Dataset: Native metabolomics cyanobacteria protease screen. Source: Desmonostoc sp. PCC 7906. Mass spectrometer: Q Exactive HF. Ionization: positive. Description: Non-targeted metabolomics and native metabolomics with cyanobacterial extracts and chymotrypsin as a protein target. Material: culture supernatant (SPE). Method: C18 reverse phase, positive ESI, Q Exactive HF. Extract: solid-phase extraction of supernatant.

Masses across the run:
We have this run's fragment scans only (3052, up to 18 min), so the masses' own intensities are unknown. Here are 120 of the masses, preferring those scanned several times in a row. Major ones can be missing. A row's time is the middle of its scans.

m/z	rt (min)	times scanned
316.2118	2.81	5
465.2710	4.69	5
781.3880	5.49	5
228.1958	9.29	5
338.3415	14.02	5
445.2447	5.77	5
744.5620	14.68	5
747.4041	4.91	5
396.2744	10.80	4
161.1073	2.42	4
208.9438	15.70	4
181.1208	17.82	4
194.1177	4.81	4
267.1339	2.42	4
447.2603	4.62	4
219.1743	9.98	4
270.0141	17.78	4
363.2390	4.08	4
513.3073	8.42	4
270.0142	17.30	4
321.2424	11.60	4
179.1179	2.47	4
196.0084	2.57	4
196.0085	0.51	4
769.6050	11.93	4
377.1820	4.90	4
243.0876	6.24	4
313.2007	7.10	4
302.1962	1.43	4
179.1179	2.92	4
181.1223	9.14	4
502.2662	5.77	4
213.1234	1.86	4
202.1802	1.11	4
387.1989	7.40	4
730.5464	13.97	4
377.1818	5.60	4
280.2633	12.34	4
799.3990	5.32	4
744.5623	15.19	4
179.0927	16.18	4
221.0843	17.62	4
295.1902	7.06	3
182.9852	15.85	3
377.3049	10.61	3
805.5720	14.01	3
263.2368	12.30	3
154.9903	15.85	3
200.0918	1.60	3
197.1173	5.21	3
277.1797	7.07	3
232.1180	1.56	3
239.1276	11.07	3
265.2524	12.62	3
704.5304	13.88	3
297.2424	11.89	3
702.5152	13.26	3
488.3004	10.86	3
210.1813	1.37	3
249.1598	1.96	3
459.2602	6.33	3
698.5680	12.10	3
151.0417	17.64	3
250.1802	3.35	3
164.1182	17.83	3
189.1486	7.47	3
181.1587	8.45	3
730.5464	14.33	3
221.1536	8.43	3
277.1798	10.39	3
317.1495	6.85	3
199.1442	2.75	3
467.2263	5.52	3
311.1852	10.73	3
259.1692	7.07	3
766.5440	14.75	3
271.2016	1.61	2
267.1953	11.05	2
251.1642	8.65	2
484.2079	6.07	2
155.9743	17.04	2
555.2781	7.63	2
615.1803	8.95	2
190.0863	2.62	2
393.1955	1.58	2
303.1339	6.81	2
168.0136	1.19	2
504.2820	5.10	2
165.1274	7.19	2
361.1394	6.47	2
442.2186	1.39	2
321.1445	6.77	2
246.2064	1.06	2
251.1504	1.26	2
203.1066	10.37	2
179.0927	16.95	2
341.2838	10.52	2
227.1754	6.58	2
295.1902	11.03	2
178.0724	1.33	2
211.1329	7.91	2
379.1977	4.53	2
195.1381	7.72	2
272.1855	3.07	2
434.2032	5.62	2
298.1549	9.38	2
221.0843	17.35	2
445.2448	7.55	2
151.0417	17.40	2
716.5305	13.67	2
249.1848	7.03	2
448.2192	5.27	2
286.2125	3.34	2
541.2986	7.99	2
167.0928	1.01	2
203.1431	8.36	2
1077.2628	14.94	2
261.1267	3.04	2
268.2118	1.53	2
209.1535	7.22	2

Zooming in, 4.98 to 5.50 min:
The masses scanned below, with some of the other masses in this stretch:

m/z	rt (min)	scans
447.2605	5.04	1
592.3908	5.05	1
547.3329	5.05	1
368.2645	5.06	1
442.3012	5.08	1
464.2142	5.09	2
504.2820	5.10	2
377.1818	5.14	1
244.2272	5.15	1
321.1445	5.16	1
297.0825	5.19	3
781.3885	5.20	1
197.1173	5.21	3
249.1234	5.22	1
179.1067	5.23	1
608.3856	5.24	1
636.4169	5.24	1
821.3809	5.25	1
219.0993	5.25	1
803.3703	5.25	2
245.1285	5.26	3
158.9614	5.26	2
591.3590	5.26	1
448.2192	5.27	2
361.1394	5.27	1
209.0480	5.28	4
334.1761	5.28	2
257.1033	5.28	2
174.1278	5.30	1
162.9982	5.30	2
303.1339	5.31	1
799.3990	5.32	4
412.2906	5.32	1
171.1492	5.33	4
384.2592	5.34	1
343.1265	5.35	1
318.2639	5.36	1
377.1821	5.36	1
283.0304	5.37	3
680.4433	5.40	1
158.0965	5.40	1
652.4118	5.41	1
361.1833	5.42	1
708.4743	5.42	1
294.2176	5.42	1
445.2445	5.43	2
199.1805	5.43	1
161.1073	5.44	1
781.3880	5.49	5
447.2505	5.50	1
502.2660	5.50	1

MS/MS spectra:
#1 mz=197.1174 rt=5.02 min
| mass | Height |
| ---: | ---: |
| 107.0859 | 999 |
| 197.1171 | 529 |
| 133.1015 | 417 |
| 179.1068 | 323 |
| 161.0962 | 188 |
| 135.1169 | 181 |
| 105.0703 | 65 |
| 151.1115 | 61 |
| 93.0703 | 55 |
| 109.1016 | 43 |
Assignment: Level 2: Loliolide | C11H16O3 | [M+H]+ | CC1(C)CC(O)CC2(C)OC(=O)C=C12. Class: Benzofurans.
Peaks:
  93.0703 C7H9+
  105.0703 C8H9+
  107.0859 C8H11+
  109.1016 C8H13+
  133.1015 C10H13+
  135.1169 C10H15+
  151.1115 C10H15O+
  161.0962 C11H13O+
  179.1068 C11H15O2+
  197.1171 precursor

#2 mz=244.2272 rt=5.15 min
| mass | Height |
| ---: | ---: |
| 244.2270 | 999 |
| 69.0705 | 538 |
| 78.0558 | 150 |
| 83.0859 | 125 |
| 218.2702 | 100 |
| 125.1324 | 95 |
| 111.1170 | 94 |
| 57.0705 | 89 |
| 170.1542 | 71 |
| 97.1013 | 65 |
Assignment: Ion C14H30NO2+, likely [M+H]+ of C14H29NO2; structure open. Estimated probability 0.75.
Peaks:
  57.0705 C4H9+
  69.0705 C5H9+
  78.0558 C2H8NO2+
  83.0859 C6H11+
  97.1013 C7H13+
  111.1170 C8H15+
  125.1324 C9H17+
  170.1542 C10H20NO+
  244.2270 precursor

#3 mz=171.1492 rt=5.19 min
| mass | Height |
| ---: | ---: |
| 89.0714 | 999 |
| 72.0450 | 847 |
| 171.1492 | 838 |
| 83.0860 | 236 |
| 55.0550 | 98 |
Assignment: Ion C9H19N2O+, likely [M+H]+ of C9H18N2O; structure open. Estimated probability 0.90.
Peaks:
  55.0550 C4H7+
  72.0450 C3H6NO+
  83.0860 C6H11+
  89.0714 C3H9N2O+
  171.1492 precursor
Possible structures for C9H18N2O [M+H]+ (probability):
  3-Cyclohexyl-1,1-dimethylurea, CN(C)C(=O)NC1CCCCC1: 28%
  not listed: 72%

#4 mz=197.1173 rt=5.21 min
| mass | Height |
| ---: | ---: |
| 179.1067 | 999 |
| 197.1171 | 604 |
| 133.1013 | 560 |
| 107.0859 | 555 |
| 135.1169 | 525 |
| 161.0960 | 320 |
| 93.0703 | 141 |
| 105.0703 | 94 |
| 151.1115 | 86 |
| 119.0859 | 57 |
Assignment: Level 2: Loliolide | C11H16O3 | [M+H]+ | CC1(C)CC(O)CC2(C)OC(=O)C=C12. (Organoheterocyclic compounds / Benzofurans).
Peaks:
  93.0703 C7H9+
  105.0703 C8H9+
  107.0859 C8H11+
  119.0859 C9H11+
  133.1013 C10H13+
  135.1169 C10H15+
  151.1115 C10H15O+
  161.0960 C11H13O+
  179.1067 C11H15O2+
  197.1171 precursor

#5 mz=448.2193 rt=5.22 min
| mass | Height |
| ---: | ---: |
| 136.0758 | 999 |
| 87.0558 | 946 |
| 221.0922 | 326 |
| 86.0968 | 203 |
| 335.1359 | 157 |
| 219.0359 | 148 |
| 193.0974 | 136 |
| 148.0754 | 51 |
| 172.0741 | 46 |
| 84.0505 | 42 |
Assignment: Small ions: 136.0758 C8H10NO+, 87.0558 C3H7N2O+, 86.0968 C5H12N+. Often a marker: 136.0758 (tyrosine immonium), 86.0968 (leucine or isoleucine immonium); isomers are possible. Candidate ion formulas, none certain: C21H30N5O6+ 0.38. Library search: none.

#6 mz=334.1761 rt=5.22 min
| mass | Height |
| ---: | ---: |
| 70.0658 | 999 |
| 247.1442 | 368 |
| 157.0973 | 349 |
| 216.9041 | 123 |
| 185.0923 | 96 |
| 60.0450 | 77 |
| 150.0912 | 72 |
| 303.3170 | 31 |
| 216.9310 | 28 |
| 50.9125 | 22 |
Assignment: Ion C17H24N3O4+, likely [M+H]+ of C17H23N3O4; structure open. Estimated probability 0.98.
Peaks:
  60.0450 C2H6NO+
  70.0658 C4H8N+
  150.0912 C9H12NO+
  157.0973 C7H13N2O2+
  185.0923 C8H13N2O3+
  247.1442 C14H19N2O2+
Possible structures for C17H23N3O4 [M+H]+ (probability):
  NC(CO)C(=O)N1CCCC1C(=O)NC(C=O)Cc1ccccc1 (in silico): 17%
  not listed: 83%

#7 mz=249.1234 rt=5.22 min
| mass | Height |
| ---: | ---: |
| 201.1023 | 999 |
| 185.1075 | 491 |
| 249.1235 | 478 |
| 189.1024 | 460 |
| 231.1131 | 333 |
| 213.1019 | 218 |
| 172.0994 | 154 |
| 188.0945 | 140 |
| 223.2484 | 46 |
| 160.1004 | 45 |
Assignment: Ion C13H17N2O3+, likely [M+H]+ of C13H16N2O3; structure open. Estimated probability 0.97.
Peaks:
  172.0994 C11H12N2+•
  185.1075 C12H13N2+
  188.0945 C11H12N2O+•
  189.1024 C11H13N2O+
  201.1023 C12H13N2O+
  213.1019 C13H13N2O+
  231.1131 C13H15N2O2+
  249.1235 precursor
Possible structures for C13H16N2O3 [M+H]+ (probability):
  Cc1cc2ncc(C(O)C(O)CO)nc2cc1C (in silico): 12%
  not listed: 88%

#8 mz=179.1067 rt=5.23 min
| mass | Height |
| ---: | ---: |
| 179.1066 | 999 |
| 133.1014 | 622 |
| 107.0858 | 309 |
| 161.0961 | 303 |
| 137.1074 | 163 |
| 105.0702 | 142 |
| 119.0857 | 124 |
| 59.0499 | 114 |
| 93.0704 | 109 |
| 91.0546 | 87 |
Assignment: This mass peaks at the same time as that of scan 1, and together they fit one molecule, C11H16O3, as [M+H]+ there and [M+H-H2O]+ here. The ion is then C11H15O2+.
Peaks:
  59.0499 C3H7O+
  91.0546 C7H7+
  93.0704 C7H9+
  105.0702 C8H9+
  107.0858 C8H11+
  119.0857 C9H11+
  133.1014 C10H13+
  161.0961 C11H13O+
  179.1066 precursor

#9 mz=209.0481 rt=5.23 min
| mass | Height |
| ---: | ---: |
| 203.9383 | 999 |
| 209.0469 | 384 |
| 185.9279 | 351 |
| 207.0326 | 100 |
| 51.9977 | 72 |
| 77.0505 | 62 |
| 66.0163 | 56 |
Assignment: Reads as inorganic or metal-containing ion. Estimated probability 0.80.

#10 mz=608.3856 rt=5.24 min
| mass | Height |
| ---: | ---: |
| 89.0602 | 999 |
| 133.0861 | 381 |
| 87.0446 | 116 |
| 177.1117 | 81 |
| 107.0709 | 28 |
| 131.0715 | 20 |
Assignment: C26H54O14, seen as [M+NH4]+; assigned to HO-PEG13-OH, OCCOCCOCCOCCOCCOCCOCCOCCOCCOCCOCCOCCOCCO. Estimated probability 0.97.
Peaks:
  87.0446 C4H7O2+
  89.0602 C4H9O2+
  133.0861 C6H13O3+
  177.1117 C8H17O4+
Possible structures for C26H54O14 [M+NH4]+ (probability):
  HO-PEG13-OH, OCCOCCOCCOCCOCCOCCOCCOCCOCCOCCOCCOCCOCCO: 97%
  not listed: 3%

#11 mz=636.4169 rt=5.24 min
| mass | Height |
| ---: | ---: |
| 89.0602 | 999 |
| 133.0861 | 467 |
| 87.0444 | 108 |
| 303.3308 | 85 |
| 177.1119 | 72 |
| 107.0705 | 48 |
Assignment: Ion C28H62NO14+, likely [M+NH4]+ of C28H58O14; structure open. Estimated probability 0.93. Likely class: Organooxygen compounds.
Peaks:
  87.0444 C4H7O2+
  89.0602 C4H9O2+
  107.0705 C4H11O3+
  133.0861 C6H13O3+
  177.1119 C8H17O4+
Possible structures for C28H58O14 [M+NH4]+ (probability):
  CCOCCOCCOCCOCCOCCOCCOCCOCCOCCOCCOCCOCCOCCO: 19%
  OCCOCCOCCOCCOCCOCCOCCCCOCCOCCOCCOCCOCCOCCO (in silico): 13%
  not listed: 68%

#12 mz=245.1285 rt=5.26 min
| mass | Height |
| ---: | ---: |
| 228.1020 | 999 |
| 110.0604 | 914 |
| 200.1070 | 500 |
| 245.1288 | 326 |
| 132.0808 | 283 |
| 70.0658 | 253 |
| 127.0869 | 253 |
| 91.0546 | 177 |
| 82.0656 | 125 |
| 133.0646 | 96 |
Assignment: Ion formula C14H17N2O2+; adduct and structure open. Estimated probability 0.99.
Peaks:
  70.0658 C4H8N+
  82.0656 C5H8N+
  91.0546 C7H7+
  110.0604 C6H8NO+
  127.0869 C6H11N2O+
  132.0808 C9H10N+
  133.0646 C9H9O+
  200.1070 C13H14NO+
  228.1020 C14H14NO2+
  245.1288 precursor

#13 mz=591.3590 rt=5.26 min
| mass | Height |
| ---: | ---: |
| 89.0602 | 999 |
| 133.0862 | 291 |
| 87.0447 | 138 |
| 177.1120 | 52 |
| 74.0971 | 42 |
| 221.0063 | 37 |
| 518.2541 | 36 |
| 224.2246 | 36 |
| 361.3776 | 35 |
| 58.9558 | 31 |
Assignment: Appears at about the same time as scan 10, and together they fit one molecule, C26H54O14, as [M+NH4]+ there and [M+H]+ here. C26H54O14, seen as [M+H]+; assigned to HO-PEG13-OH, OCCOCCOCCOCCOCCOCCOCCOCCOCCOCCOCCOCCOCCO. Estimated probability 0.95. Likely class: Organooxygen compounds.
Peaks:
  87.0447 C4H7O2+
  89.0602 C4H9O2+
  133.0862 C6H13O3+
  177.1120 C8H17O4+
Possible structures for C26H54O14 [M+H]+ (probability):
  HO-PEG13-OH, OCCOCCOCCOCCOCCOCCOCCOCCOCCOCCOCCOCCOCCO: 95%
  not listed: 5%

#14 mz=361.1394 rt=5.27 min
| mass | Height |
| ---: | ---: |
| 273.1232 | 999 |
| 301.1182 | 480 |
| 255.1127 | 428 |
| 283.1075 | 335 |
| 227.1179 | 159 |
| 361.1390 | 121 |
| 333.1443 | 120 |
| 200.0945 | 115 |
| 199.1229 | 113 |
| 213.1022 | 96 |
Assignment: Ion C18H21N2O6+, likely [M+H]+ of C18H20N2O6; structure open. Estimated probability 0.97.
Peaks:
  199.1229 C13H15N2+
  200.0945 C12H12N2O+•
  213.1022 C13H13N2O+
  227.1179 C14H15N2O+
  255.1127 C15H15N2O2+
  273.1232 C15H17N2O3+
  283.1075 C16H15N2O3+
  301.1182 C16H17N2O4+
  333.1443 C17H21N2O5+
  361.1390 precursor
Possible structures for C18H20N2O6 [M+H]+ (probability):
  CC1=C(CCC(=O)O)C(=Cc2[nH]c(C=O)c(C)c2CCC(=O)O)NC1=O (in silico): 9%
  Cc1c(-c2[nH]c(C=O)c(CCC(=O)O)c2C)[nH]c(C=O)c1CCC(=O)O (in silico): 3%
  Cc1c(C=O)[nH]c(-c2[nH]c(C=O)c(C)c2CCC(=O)O)c1CCC(=O)O (in silico): 3%
  not listed: 85%

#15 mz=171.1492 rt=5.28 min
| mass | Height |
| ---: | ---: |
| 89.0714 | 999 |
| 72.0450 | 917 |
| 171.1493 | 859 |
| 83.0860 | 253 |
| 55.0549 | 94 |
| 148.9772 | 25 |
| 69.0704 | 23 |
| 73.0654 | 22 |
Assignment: Ion C9H19N2O+, likely [M+H]+ of C9H18N2O; structure open. Estimated probability 0.91.
Peaks:
  55.0549 C4H7+
  72.0450 C3H6NO+
  83.0860 C6H11+
  89.0714 C3H9N2O+
  171.1493 precursor
Possible structures for C9H18N2O [M+H]+ (probability):
  3-Cyclohexyl-1,1-dimethylurea, CN(C)C(=O)NC1CCCCC1: 28%
  not listed: 72%

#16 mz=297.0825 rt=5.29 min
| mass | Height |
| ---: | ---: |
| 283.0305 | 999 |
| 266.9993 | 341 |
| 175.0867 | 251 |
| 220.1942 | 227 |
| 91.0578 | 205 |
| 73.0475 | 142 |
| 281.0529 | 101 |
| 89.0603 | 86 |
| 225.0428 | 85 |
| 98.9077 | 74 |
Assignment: Reads as iron adduct ion (FeC10H25O4S+). Estimated probability 0.68.

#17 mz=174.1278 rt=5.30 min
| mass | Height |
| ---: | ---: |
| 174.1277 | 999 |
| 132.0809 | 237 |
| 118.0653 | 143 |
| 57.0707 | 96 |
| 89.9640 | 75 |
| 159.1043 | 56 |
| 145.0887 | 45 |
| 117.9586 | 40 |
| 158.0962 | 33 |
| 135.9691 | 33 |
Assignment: [M+H]+ of C12H15N; best candidate, uncertain: 2,2,4-Trimethyl-1,2-dihydroquinoline, CC1=CC(C)(C)Nc2ccccc21. Estimated probability 0.64.
Peaks:
  57.0707 C4H9+
  118.0653 C8H8N+
  132.0809 C9H10N+
  145.0887 C10H11N+•
  158.0962 C11H12N+
  159.1043 C11H13N+•
  174.1277 precursor
Possible structures for C12H15N [M+H]+ (probability):
  2,2,4-Trimethyl-1,2-dihydroquinoline, CC1=CC(C)(C)Nc2ccccc21: 64%
  3-tert-butyl-1H-indole, CC(C)(C)c1c[nH]c2ccccc12: 6%
  2-tert-butyl-3H-indole, CC(C)(C)C1=Nc2ccccc2C1: 4%
  not listed: 26%

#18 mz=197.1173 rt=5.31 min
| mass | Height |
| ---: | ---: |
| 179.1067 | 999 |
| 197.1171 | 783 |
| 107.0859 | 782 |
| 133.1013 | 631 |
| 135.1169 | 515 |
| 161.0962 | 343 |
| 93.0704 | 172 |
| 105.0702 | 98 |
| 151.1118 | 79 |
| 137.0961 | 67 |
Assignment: Loliolide, C11H16O3, [M+H]+, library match (level 2). SMILES C1(C)(C)CC(O)CC2(C)OC(=O)C=C12. Belongs to Benzofurans.
Peaks:
  93.0704 C7H9+
  105.0702 C8H9+
  107.0859 C8H11+
  133.1013 C10H13+
  135.1169 C10H15+
  137.0961 C9H13O+
  151.1118 C10H15O+
  161.0962 C11H13O+
  179.1067 C11H15O2+
  197.1171 precursor

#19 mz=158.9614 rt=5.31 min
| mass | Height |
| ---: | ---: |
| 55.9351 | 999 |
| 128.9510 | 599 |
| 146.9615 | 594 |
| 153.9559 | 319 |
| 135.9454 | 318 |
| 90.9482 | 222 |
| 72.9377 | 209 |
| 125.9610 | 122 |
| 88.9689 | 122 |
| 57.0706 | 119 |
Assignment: Reads as salt cluster ion. Estimated probability 0.80.

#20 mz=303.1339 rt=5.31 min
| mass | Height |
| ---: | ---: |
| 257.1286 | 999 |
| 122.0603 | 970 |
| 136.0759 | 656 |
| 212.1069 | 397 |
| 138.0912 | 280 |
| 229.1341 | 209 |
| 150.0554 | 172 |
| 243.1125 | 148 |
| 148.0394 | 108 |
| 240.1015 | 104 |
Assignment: Ion C16H19N2O4+, likely [M+H]+ of C16H18N2O4; structure open. Estimated probability 0.95.
Peaks:
  122.0603 C7H8NO+
  136.0759 C8H10NO+
  138.0912 C8H12NO+
  148.0394 C8H6NO2+
  150.0554 C8H8NO2+
  212.1069 C14H14NO+
  229.1341 C14H17N2O+
  243.1125 C14H15N2O2+
  257.1286 C15H17N2O2+

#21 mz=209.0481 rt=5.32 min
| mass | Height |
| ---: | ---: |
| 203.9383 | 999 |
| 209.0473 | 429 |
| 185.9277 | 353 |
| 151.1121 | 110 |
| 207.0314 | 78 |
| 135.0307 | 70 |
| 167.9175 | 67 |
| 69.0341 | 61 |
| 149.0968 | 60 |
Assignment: Reads as inorganic or metal-containing ion. Estimated probability 0.80.

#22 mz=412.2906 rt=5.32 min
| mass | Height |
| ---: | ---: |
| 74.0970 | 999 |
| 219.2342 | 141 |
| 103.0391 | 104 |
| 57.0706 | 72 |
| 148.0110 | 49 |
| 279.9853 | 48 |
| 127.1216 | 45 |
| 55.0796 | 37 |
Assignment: Small ions: 103.0391 C4H7O3+, 74.0970 C4H12N+. Candidate ion formulas, none certain: C19H42NO8+ 0.45. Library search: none.

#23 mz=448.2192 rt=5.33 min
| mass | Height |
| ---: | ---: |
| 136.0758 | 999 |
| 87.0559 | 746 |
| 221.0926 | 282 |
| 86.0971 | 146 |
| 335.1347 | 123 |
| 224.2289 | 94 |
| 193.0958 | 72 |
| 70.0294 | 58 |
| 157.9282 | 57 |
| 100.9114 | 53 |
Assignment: Small ions: 136.0758 C8H10NO+, 87.0559 C3H7N2O+, 86.0971 C5H12N+, 70.0294 C3H4NO+. Often a marker: 136.0758 (tyrosine immonium); isomers are possible. Candidate ion formulas, none certain: C21H30N5O6+ 0.32. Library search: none.

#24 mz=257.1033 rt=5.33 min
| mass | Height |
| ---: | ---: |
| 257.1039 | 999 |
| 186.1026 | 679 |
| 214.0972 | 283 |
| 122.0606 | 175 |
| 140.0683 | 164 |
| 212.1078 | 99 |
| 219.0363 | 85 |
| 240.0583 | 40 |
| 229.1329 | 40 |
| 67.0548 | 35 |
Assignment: [M+H]+ of C13H12N4O2; best candidate, uncertain: Lumiflavin, Cc1cc2nc3c(O)nc(=O)nc-3n(C)c2cc1C. Estimated probability 0.69. Likely class: Pteridines and derivatives.
Peaks:
  67.0548 C5H7+
  122.0606 C7H8NO+
  186.1026 C11H12N3+
  214.0972 C12H12N3O+
  257.1039 precursor
Possible structures for C13H12N4O2 [M+H]+ (probability):
  Lumiflavin, Cc1cc2nc3c(O)nc(=O)nc-3n(C)c2cc1C: 69%
  not listed: 31%

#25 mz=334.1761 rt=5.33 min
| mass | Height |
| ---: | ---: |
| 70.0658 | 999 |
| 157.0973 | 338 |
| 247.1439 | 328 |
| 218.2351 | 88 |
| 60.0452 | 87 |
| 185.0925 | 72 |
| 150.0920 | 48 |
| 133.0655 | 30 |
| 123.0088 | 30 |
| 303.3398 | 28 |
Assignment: Ion C17H24N3O4+, likely [M+H]+ of C17H23N3O4; structure open. Estimated probability 0.98. Likely class: Carboxylic acids and derivatives.
Peaks:
  60.0452 C2H6NO+
  70.0658 C4H8N+
  150.0920 C9H12NO+
  157.0973 C7H13N2O2+
  185.0925 C8H13N2O3+
  247.1439 C14H19N2O2+
Possible structures for C17H23N3O4 [M+H]+ (probability):
  NC(CO)C(=O)N1CCCC1C(=O)NC(C=O)Cc1ccccc1 (in silico): 17%
  not listed: 83%

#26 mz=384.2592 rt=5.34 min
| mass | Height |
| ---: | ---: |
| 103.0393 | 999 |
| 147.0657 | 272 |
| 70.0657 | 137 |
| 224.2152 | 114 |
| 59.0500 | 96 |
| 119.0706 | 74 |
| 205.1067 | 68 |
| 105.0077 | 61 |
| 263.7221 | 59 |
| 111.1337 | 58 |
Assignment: Candidate ion formulas, none certain: C17H38NO8+ 0.58. Assuming C17H38NO8+: fragments: 205.1067 C9H17O5+, 147.0657 C6H11O4+, 119.0706 C5H11O3+, 103.0393 C4H7O3+, 59.0500 C3H7O+. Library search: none.

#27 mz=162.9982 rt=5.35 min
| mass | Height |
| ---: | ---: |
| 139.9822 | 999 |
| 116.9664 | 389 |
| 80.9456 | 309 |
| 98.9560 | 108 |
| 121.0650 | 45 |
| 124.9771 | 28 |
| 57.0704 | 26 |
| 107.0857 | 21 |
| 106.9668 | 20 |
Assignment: Reads as inorganic or metal-containing ion. Estimated probability 0.80.

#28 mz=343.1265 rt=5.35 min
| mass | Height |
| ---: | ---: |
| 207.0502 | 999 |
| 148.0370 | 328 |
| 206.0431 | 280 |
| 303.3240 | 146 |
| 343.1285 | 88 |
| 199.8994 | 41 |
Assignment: Ion formula C16H20N2NaO5+; adduct and structure open. Another ion of the same compound would help confirm this. Estimated probability 0.95.
Peaks:
  148.0370 C6H7NNaO2+
  206.0431 C8H9NNaO4+
  207.0502 C8H10NNaO4+•
  343.1285 precursor

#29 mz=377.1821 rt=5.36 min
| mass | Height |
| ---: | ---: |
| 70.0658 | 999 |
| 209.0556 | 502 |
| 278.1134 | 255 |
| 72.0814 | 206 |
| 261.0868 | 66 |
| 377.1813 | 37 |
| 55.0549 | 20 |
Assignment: Candidate ion formulas, none certain: C18H25N4O5+ 0.67. If right, neutral C18H24N4O5, [M+H]+. Assuming C18H25N4O5+: fragment formulas: 278.1134 C13H16N3O4+, 261.0868 C13H13N2O4+, 209.0556 C9H9N2O4+, 72.0814 C4H10N+, 70.0658 C4H8N+. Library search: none.

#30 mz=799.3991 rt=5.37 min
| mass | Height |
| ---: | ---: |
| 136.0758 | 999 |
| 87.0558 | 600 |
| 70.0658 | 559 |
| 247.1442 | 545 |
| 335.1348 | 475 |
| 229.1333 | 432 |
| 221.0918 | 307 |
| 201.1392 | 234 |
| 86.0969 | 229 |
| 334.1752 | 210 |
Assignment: Small ions: 136.0758 C8H10NO+, 87.0558 C3H7N2O+, 86.0969 C5H12N+, 70.0658 C4H8N+. Often a marker: 136.0758 (tyrosine immonium), 86.0969 (leucine or isoleucine immonium), 70.0658 (proline immonium); isomers are possible. Formula: undetermined. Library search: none.

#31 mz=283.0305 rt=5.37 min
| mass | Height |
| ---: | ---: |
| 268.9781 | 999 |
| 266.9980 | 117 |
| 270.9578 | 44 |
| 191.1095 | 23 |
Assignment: Reads as inorganic or metal-containing ion. Estimated probability 0.80.

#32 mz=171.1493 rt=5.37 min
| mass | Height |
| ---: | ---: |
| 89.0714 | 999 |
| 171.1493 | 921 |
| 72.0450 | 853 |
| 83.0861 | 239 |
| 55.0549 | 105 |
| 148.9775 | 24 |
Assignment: Ion C9H19N2O+, likely [M+H]+ of C9H18N2O; structure open. Estimated probability 0.91.
Peaks:
  55.0549 C4H7+
  72.0450 C3H6NO+
  83.0861 C6H11+
  89.0714 C3H9N2O+
  171.1493 precursor
Possible structures for C9H18N2O [M+H]+ (probability):
  3-Cyclohexyl-1,1-dimethylurea, CN(C)C(=O)NC1CCCCC1: 28%
  not listed: 72%

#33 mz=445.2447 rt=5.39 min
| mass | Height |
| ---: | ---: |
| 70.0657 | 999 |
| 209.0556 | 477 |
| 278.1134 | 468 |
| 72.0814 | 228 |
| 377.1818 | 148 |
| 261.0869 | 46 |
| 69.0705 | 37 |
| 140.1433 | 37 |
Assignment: Tentatively deprenylmuscoride A, C=CC(C)(C)NC(C(=O)N1CCCC1c1nc(-c2nc(C(=O)O)c(C)o2)c(C)o1)C(C)C or a related isomer (C23H32N4O5, [M+H]+). Estimated probability 0.52. Likely class: Carboxylic acids and derivatives.
Peaks:
  70.0657 C4H8N+
  72.0814 C4H10N+
  209.0556 C9H9N2O4+
  261.0869 C13H13N2O4+
  278.1134 C13H16N3O4+
  377.1818 C18H25N4O5+
Possible structures for C23H32N4O5 [M+H]+ (probability):
  deprenylmuscoride A, C=CC(C)(C)NC(C(=O)N1CCCC1c1nc(-c2nc(C(=O)O)c(C)o2)c(C)o1)C(C)C: 43%
  CC(C)=CCNC(C(=O)N1CCCC1c1nc(-c2nc(C(=O)O)c(C)o2)c(C)o1)C(C)C (in silico): 4%
  not listed: 53%

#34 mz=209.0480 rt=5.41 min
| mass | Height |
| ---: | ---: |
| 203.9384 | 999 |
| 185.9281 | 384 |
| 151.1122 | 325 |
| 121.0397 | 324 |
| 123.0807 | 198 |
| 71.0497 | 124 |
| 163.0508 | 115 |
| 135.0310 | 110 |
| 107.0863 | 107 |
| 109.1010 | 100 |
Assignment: Reads as inorganic or metal-containing ion. A better scan would help confirm this. Estimated probability 0.78.

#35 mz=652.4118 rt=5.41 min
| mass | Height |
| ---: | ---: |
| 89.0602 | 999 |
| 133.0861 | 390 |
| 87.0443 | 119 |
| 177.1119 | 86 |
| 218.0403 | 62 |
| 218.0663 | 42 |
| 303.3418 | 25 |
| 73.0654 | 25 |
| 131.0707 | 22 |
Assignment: Tentative: HO-PEG14-OH (C28H58O15, [M+NH4]+), OCCOCCOCCOCCOCCOCCOCCOCCOCCOCCOCCOCCOCCOCCO, or a close isomer.
Peaks:
  73.0654 C4H9O+
  87.0443 C4H7O2+
  89.0602 C4H9O2+
  131.0707 C6H11O3+
  133.0861 C6H13O3+
  177.1119 C8H17O4+

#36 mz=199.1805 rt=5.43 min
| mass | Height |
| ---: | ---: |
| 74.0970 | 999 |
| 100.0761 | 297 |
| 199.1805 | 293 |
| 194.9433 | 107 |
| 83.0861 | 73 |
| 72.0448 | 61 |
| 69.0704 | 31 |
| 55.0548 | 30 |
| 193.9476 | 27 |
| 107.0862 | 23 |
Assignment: Ion C11H23N2O+, likely [M+H]+ of C11H22N2O; structure open. Estimated probability 0.95. Likely class: Organic carbonic acids and derivatives.
Peaks:
  72.0448 C3H6NO+
  74.0970 C4H12N+
  83.0861 C6H11+
  100.0761 C5H10NO+
  199.1805 precursor
Possible structures for C11H22N2O [M+H]+ (probability):
  3-cyclohexyl-1,1-diethylurea, CCN(CC)C(=O)NC1CCCCC1: 20%
  not listed: 80%

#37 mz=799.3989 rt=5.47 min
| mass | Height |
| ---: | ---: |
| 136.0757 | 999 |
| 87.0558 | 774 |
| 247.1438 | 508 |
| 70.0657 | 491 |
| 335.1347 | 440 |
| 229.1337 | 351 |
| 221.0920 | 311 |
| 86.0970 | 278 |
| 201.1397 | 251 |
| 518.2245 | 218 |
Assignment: Small ions: 136.0757 C8H10NO+, 87.0558 C3H7N2O+, 86.0970 C5H12N+, 70.0657 C4H8N+. Often a marker: 136.0757 (tyrosine immonium), 86.0970 (leucine or isoleucine immonium), 70.0657 (proline immonium); isomers are possible. Formula: undetermined. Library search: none.

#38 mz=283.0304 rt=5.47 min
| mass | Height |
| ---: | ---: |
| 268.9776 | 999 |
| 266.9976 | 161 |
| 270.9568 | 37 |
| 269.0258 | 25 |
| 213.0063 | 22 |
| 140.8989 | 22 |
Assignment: Reads as inorganic or metal-containing ion. Estimated probability 0.80.

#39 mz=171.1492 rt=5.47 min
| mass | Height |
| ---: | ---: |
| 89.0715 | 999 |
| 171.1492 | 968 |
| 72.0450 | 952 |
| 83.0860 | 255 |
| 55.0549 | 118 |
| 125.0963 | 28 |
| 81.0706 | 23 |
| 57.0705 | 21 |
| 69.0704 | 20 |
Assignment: Ion C9H19N2O+, likely [M+H]+ of C9H18N2O; structure open. Estimated probability 0.90.
Peaks:
  55.0549 C4H7+
  72.0450 C3H6NO+
  83.0860 C6H11+
  89.0715 C3H9N2O+
  171.1492 precursor
Possible structures for C9H18N2O [M+H]+ (probability):
  3-Cyclohexyl-1,1-dimethylurea, CN(C)C(=O)NC1CCCCC1: 28%
  not listed: 72%

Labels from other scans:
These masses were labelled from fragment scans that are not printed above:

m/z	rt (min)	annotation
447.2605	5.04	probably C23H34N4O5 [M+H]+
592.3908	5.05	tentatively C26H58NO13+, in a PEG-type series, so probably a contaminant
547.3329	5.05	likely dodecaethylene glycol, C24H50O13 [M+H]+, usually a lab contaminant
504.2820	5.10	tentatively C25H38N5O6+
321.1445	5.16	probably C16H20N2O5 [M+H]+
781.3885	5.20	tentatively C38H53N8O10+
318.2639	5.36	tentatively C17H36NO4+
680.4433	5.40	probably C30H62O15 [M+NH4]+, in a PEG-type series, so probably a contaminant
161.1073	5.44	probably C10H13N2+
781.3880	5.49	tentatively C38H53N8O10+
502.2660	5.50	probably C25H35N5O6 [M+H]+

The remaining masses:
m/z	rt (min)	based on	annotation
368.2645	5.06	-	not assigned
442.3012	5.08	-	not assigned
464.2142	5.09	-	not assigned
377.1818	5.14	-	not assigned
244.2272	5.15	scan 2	probably C14H29NO2 [M+H]+
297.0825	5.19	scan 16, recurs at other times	probably an iron adduct ion (perhaps background, or a peak's tail)
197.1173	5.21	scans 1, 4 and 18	putatively Loliolide, C11H16O3 [M+H]+
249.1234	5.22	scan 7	probably C13H16N2O3 [M+H]+
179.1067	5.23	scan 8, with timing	probably [M+H-H2O]+ of the molecule that gives 197.1173 (putatively Loliolide)
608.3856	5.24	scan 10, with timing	probably [M+NH4]+ of the molecule that gives 591.3590 (HO-PEG13-OH), usually a lab contaminant
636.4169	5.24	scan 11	probably C28H58O14 [M+NH4]+, in a PEG-type series, so probably a contaminant
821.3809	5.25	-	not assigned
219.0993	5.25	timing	probably [M+Na]+ of the molecule that gives 197.1173 (putatively Loliolide)
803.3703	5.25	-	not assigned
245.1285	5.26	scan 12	C14H17N2O2+
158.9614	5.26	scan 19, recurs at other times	probably a salt cluster ion (perhaps background, or a peak's tail)
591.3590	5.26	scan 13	HO-PEG13-OH, C26H54O14 [M+H]+, usually a lab contaminant
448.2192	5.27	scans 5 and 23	not assigned
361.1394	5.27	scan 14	probably C18H20N2O6 [M+H]+
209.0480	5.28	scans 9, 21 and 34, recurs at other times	probably an inorganic or metal-containing ion (perhaps background, or a peak's tail)
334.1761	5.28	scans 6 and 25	probably C17H23N3O4 [M+H]+
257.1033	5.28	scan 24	tentatively Lumiflavin, C13H12N4O2 [M+H]+
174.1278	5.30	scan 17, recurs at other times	tentatively 2,2,4-Trimethyl-1,2-dihydroquinoline, C12H15N [M+H]+, usually a lab contaminant (perhaps background, or a peak's tail)
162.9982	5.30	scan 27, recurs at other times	probably an inorganic or metal-containing ion (perhaps background, or a peak's tail)
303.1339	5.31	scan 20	probably C16H18N2O4 [M+H]+
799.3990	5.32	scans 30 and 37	not assigned
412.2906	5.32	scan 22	not assigned
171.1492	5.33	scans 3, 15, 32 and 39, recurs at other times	probably C9H18N2O [M+H]+ (perhaps background, or a peak's tail)
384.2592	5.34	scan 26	not assigned
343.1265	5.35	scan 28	probably C16H20N2NaO5+
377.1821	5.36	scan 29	not assigned
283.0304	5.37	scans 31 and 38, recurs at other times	probably an inorganic or metal-containing ion (perhaps background, or a peak's tail)
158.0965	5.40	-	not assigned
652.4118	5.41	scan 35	tentatively HO-PEG14-OH or an isomer, C28H58O15 [M+NH4]+, usually a lab contaminant
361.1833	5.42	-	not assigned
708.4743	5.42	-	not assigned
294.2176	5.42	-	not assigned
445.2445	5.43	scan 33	tentatively deprenylmuscoride A or an isomer, C23H32N4O5 [M+H]+
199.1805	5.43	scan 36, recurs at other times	probably C11H22N2O [M+H]+ (perhaps background, or a peak's tail)
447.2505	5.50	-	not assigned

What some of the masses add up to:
- At 5.21 min, 3 masses probably come from one molecule, putatively Loliolide (C11H16O3): 197.1173 [M+H]+, 219.0993 [M+Na]+ and 179.1067 [M+H-H2O]+.
- At 5.26 min, 2 masses probably come from one molecule, HO-PEG13-OH (C26H54O14), usually a lab contaminant: 591.3590 [M+H]+ and 608.3856 [M+NH4]+.